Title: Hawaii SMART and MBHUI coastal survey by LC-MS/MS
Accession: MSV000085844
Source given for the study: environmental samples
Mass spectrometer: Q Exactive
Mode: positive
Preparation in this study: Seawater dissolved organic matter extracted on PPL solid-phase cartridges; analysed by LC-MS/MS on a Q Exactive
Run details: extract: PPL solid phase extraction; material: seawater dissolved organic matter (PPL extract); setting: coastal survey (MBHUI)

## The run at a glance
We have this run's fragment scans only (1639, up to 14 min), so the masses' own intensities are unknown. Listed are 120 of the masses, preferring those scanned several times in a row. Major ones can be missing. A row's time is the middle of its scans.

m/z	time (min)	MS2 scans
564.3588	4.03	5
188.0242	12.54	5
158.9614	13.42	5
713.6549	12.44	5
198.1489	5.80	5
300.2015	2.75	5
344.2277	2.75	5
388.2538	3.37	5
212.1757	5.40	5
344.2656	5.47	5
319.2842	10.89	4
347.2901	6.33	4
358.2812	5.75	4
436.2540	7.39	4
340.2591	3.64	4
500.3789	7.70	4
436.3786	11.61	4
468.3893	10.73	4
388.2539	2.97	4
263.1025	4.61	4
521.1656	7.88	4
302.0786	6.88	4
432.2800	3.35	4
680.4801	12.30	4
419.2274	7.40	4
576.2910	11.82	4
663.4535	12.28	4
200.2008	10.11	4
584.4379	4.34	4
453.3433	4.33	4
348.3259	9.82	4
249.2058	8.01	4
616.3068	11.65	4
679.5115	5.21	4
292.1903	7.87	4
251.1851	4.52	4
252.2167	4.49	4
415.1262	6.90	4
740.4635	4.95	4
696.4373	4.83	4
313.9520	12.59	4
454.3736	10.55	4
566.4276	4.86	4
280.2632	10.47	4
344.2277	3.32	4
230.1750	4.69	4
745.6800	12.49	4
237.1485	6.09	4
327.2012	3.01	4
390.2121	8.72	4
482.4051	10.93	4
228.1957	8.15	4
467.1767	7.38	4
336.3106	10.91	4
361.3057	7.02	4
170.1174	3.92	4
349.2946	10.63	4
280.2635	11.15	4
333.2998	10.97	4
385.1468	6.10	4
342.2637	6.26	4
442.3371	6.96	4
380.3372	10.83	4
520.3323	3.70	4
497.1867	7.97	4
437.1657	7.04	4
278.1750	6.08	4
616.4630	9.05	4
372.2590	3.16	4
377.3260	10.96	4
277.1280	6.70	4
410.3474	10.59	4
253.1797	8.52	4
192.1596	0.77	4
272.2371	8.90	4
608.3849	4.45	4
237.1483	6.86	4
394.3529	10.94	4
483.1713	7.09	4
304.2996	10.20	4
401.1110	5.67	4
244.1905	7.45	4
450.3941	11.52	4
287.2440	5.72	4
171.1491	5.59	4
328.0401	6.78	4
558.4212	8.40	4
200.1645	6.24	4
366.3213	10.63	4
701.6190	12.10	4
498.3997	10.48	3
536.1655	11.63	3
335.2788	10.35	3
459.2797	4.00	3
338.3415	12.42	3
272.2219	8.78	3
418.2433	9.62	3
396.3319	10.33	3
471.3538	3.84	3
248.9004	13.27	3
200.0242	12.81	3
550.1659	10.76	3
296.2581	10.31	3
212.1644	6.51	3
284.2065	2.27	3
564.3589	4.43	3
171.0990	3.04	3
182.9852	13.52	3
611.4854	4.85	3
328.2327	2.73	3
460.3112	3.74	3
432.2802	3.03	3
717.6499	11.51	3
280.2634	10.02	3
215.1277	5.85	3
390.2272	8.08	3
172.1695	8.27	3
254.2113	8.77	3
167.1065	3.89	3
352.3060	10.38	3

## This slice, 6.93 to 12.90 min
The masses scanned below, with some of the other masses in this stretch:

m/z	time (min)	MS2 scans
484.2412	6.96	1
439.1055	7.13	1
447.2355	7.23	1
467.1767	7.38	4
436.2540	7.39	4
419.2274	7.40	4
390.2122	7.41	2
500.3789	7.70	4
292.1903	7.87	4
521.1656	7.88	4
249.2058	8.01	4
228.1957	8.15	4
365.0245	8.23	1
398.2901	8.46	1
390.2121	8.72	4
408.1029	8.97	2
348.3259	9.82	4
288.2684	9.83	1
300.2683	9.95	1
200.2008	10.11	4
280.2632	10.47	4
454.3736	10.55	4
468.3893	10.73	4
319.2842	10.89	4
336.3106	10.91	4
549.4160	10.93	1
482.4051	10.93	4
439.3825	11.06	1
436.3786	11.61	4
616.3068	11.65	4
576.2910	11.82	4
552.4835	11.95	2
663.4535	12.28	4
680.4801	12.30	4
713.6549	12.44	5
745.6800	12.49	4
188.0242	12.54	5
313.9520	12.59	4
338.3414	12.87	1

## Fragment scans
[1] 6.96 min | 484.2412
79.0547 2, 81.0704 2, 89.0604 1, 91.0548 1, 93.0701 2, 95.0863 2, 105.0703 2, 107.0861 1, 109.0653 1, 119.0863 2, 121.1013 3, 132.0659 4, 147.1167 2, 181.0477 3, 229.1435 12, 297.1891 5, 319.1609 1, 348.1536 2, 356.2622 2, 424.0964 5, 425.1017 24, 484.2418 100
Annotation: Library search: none. No confident formula. Small ions: 147.1167 C11H15+, 132.0659 C5H10NO3+, 121.1013 C9H13+, 119.0863 C9H11+, 109.0653 C7H9O+, 107.0861 C8H11+, 105.0703 C8H9+, 95.0863 C7H11+, 93.0701 C7H9+, 91.0548 C7H7+, 89.0604 C4H9O2+, 81.0704 C6H9+, 79.0547 C6H7+.

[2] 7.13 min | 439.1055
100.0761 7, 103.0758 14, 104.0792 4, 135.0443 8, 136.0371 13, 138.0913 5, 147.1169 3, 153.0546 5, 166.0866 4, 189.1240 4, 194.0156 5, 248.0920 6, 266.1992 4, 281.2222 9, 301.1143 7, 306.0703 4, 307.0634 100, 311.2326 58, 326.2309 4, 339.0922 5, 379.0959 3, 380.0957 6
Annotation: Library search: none. No confident formula. Neutral losses: C5H8O4 to 307.0634. Small ions: 103.0758 C5H11O2+, 100.0761 C5H10NO+.

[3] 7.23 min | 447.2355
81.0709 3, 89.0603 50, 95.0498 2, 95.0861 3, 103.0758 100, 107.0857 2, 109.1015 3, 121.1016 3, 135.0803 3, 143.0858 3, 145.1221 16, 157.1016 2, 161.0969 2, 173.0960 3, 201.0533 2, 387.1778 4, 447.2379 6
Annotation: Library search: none. Formula candidates: C23H36NaO7+, score 0.20. Small ions: 103.0758 C5H11O2+, 89.0603 C4H9O2+. Possible markers: 89.0603 (polyethylene glycol unit).

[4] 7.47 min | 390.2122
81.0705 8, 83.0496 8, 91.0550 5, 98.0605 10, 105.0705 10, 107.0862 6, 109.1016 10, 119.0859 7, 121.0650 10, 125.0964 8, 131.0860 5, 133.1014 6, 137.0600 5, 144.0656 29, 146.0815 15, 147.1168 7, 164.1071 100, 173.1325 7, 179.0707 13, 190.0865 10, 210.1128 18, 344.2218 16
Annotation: Ion formula probably C18H32NO8+. This scan alone may not settle the call. Estimated probability 0.76.
Annotated peaks:
210.1128 C11H16NO3+
190.0865 C11H12NO2+
179.0707 C10H11O3+
173.1325 C13H17+
164.1071 C10H14NO+
147.1168 C11H15+
137.0600 C8H9O2+
133.1014 C10H13+
131.0860 C10H11+
125.0964 C8H13O+
121.0650 C8H9O+
119.0859 C9H11+
109.1016 C8H13+
107.0862 C8H11+
105.0705 C8H9+
91.0550 C7H7+
83.0496 C5H7O+
81.0705 C6H9+

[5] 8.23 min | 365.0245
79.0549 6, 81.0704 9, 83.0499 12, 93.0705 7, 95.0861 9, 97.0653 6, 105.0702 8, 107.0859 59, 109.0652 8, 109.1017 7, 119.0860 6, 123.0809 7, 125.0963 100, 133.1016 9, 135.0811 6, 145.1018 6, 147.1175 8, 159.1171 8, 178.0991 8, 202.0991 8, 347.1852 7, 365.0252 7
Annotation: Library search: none. Formula candidates: C17H14ClO5S+, score 0.11. Small ions: 159.1171 C12H15+, 147.1175 C11H15+, 145.1018 C11H13+, 135.0811 C9H11O+, 133.1016 C10H13+, 125.0963 C8H13O+, 123.0809 C8H11O+, 119.0860 C9H11+, 109.1017 C8H13+, 109.0652 C7H9O+, 107.0859 C8H11+, 105.0702 C8H9+, 97.0653 C6H9O+, 95.0861 C7H11+, 93.0705 C7H9+, 83.0499 C5H7O+, 81.0704 C6H9+, 79.0549 C6H7+.

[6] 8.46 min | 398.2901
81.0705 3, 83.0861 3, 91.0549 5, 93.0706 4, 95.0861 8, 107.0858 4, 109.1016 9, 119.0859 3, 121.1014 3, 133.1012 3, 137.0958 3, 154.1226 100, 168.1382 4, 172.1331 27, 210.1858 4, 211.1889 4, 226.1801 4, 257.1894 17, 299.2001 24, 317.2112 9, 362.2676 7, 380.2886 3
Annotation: Ion formula probably C22H40NO5+. Estimated probability 0.88.
Annotated peaks:
317.2112 C20H29O3+
299.2001 C20H27O2+
210.1858 C13H24NO+
172.1331 C9H18NO2+
168.1382 C10H18NO+
154.1226 C9H16NO+
109.1016 C8H13+
107.0858 C8H11+
95.0861 C7H11+
91.0549 C7H7+

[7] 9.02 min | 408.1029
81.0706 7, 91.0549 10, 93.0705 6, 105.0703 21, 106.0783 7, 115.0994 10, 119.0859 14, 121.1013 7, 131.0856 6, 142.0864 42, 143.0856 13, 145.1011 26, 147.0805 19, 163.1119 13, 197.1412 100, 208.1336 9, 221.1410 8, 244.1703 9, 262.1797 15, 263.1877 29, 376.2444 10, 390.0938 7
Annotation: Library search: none. Formula candidates: C20H23ClNO4S+, score 0.12. Small ions: 163.1119 C11H15O+, 145.1011 C11H13+, 143.0856 C11H11+, 142.0864 C7H12NO2+, 131.0856 C10H11+, 121.1013 C9H13+, 119.0859 C9H11+, 105.0703 C8H9+, 93.0705 C7H9+, 91.0549 C7H7+, 81.0706 C6H9+.

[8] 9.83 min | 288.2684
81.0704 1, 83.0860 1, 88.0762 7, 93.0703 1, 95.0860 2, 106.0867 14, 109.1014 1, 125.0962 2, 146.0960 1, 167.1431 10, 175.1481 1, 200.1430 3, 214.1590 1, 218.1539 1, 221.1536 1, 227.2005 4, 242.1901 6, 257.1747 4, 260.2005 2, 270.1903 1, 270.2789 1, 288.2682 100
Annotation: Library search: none. No confident formula. Small ions: 109.1014 C8H13+, 95.0860 C7H11+, 93.0703 C7H9+, 88.0762 C4H10NO+, 83.0860 C6H11+, 81.0704 C6H9+.

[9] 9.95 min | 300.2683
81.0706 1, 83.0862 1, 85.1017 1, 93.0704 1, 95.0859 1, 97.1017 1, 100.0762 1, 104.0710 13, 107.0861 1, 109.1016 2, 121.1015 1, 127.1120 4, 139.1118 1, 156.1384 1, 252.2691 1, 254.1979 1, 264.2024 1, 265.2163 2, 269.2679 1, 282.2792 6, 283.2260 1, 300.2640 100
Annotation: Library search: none. No confident formula. Small ions: 121.1015 C9H13+, 109.1016 C8H13+, 107.0861 C8H11+, 100.0762 C5H10NO+, 97.1017 C7H13+, 95.0859 C7H11+, 93.0704 C7H9+, 85.1017 C6H13+, 83.0862 C6H11+, 81.0706 C6H9+.

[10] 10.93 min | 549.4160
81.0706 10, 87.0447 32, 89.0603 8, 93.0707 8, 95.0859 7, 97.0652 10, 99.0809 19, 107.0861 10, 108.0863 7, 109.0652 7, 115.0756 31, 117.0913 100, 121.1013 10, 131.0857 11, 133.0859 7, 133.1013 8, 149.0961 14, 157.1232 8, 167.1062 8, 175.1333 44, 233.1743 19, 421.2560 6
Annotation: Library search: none. Formula candidates: C33H57O6+, score 0.35. Small ions: 157.1232 C9H17O2+, 149.0961 C10H13O+, 133.1013 C10H13+, 133.0859 C6H13O3+, 131.0857 C10H11+, 121.1013 C9H13+, 117.0913 C6H13O2+, 115.0756 C6H11O2+, 109.0652 C7H9O+, 107.0861 C8H11+, 99.0809 C6H11O+, 97.0652 C6H9O+, 95.0859 C7H11+, 89.0603 C4H9O2+, 87.0447 C4H7O2+, 81.0706 C6H9+.

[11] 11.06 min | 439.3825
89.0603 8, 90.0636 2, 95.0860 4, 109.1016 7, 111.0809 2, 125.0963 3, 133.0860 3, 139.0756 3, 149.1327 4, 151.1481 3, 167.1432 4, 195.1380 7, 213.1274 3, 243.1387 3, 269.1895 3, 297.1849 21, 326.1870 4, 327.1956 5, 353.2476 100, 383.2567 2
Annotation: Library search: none. No confident formula. Small ions: 109.1016 C8H13+, 89.0603 C4H9O2+.

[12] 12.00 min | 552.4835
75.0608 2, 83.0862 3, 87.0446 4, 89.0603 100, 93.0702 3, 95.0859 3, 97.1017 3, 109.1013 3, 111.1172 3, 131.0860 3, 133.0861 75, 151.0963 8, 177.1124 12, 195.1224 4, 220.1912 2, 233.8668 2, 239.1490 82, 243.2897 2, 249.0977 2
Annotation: Ion formula probably C30H66NO7+. Estimated probability 0.58.
Annotated peaks:
239.1490 C10H23O6+
195.1224 C8H19O5+
151.0963 C6H15O4+
Possible structures for C30H62O7 [M+NH4]+ (probability):
CCCCCCCCCCCCCCCCCCOCCOCCOCCOCCOCCOCCO, p=25%
CCCCCCCCCCCCCCCCCCC(O)COCCOCCOCCOCCOCCO, p=16%
none of these, p=59%

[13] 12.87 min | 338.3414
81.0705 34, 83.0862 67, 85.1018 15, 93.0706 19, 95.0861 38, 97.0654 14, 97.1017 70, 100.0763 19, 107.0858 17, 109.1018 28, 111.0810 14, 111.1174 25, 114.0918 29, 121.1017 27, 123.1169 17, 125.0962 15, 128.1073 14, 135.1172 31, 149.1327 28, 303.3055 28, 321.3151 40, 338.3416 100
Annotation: Ion C22H44NO+, likely [M+H]+ of C22H43NO; structure open. Estimated probability 0.96. Likely class: Fatty Acyls.
Annotated peaks:
338.3416 precursor
321.3151 C22H41O+
303.3055 C22H39+
149.1327 C11H17+
135.1172 C10H15+
128.1073 C7H14NO+
125.0962 C8H13O+
123.1169 C9H15+
121.1017 C9H13+
114.0918 C6H12NO+
111.1174 C8H15+
111.0810 C7H11O+
109.1018 C8H13+
107.0858 C8H11+
100.0763 C5H10NO+
97.1017 C7H13+
97.0654 C6H9O+
95.0861 C7H11+
93.0706 C7H9+
85.1018 C6H13+
83.0862 C6H11+
81.0705 C6H9+

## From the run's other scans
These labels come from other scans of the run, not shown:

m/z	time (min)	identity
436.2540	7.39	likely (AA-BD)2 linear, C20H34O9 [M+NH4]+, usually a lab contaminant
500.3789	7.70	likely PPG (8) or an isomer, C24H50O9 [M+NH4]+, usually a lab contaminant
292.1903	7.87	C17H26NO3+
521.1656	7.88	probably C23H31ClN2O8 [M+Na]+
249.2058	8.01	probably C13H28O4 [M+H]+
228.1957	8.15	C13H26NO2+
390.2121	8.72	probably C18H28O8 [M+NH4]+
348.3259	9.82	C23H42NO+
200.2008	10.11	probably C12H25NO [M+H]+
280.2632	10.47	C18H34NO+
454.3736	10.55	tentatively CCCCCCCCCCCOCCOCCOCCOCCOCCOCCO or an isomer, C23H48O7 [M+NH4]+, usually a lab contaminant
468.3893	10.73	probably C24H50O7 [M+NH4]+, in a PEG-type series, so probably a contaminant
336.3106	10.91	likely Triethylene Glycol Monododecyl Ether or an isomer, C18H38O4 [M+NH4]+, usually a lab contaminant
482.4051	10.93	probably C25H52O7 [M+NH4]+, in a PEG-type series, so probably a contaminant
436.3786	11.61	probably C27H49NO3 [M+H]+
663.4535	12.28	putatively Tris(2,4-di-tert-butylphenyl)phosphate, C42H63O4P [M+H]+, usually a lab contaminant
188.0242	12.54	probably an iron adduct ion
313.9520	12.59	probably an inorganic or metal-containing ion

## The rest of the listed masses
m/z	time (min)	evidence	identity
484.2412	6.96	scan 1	unknown
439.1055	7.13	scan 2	unknown
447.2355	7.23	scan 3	unknown
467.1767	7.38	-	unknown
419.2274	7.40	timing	probably [M+H]+ of the molecule that gives 436.2540 (likely (AA-BD)2 linear), usually a lab contaminant
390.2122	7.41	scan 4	tentatively C18H32NO8+
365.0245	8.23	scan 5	unknown
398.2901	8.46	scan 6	tentatively C22H40NO5+
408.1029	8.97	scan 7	unknown
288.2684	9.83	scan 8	unknown
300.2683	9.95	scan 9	unknown
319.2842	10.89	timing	probably [M+H]+ of the molecule that gives 336.3106 (likely Triethylene Glycol Monododecyl Ether or an isomer), usually a lab contaminant
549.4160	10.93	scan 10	unknown
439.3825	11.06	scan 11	unknown
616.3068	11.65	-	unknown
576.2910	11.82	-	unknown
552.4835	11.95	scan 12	tentatively C30H66NO7+
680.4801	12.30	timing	probably [M+NH4]+ of the molecule that gives 663.4535 (putatively Tris(2,4-di-tert-butylphenyl)phosphate), usually a lab contaminant
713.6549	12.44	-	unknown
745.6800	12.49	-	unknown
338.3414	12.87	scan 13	probably C22H43NO [M+H]+

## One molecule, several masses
- At 7.39 min, 2 masses probably come from one molecule, likely (AA-BD)2 linear (C20H34O9), usually a lab contaminant: 436.2540 [M+NH4]+ and 419.2274 [M+H]+.
- At 10.91 min, 2 masses probably come from one molecule, likely Triethylene Glycol Monododecyl Ether or an isomer (C18H38O4), usually a lab contaminant: 336.3106 [M+NH4]+ and 319.2842 [M+H]+.
- At 12.28 min, 2 masses probably come from one molecule, putatively Tris(2,4-di-tert-butylphenyl)phosphate (C42H63O4P), usually a lab contaminant: 663.4535 [M+H]+ and 680.4801 [M+NH4]+.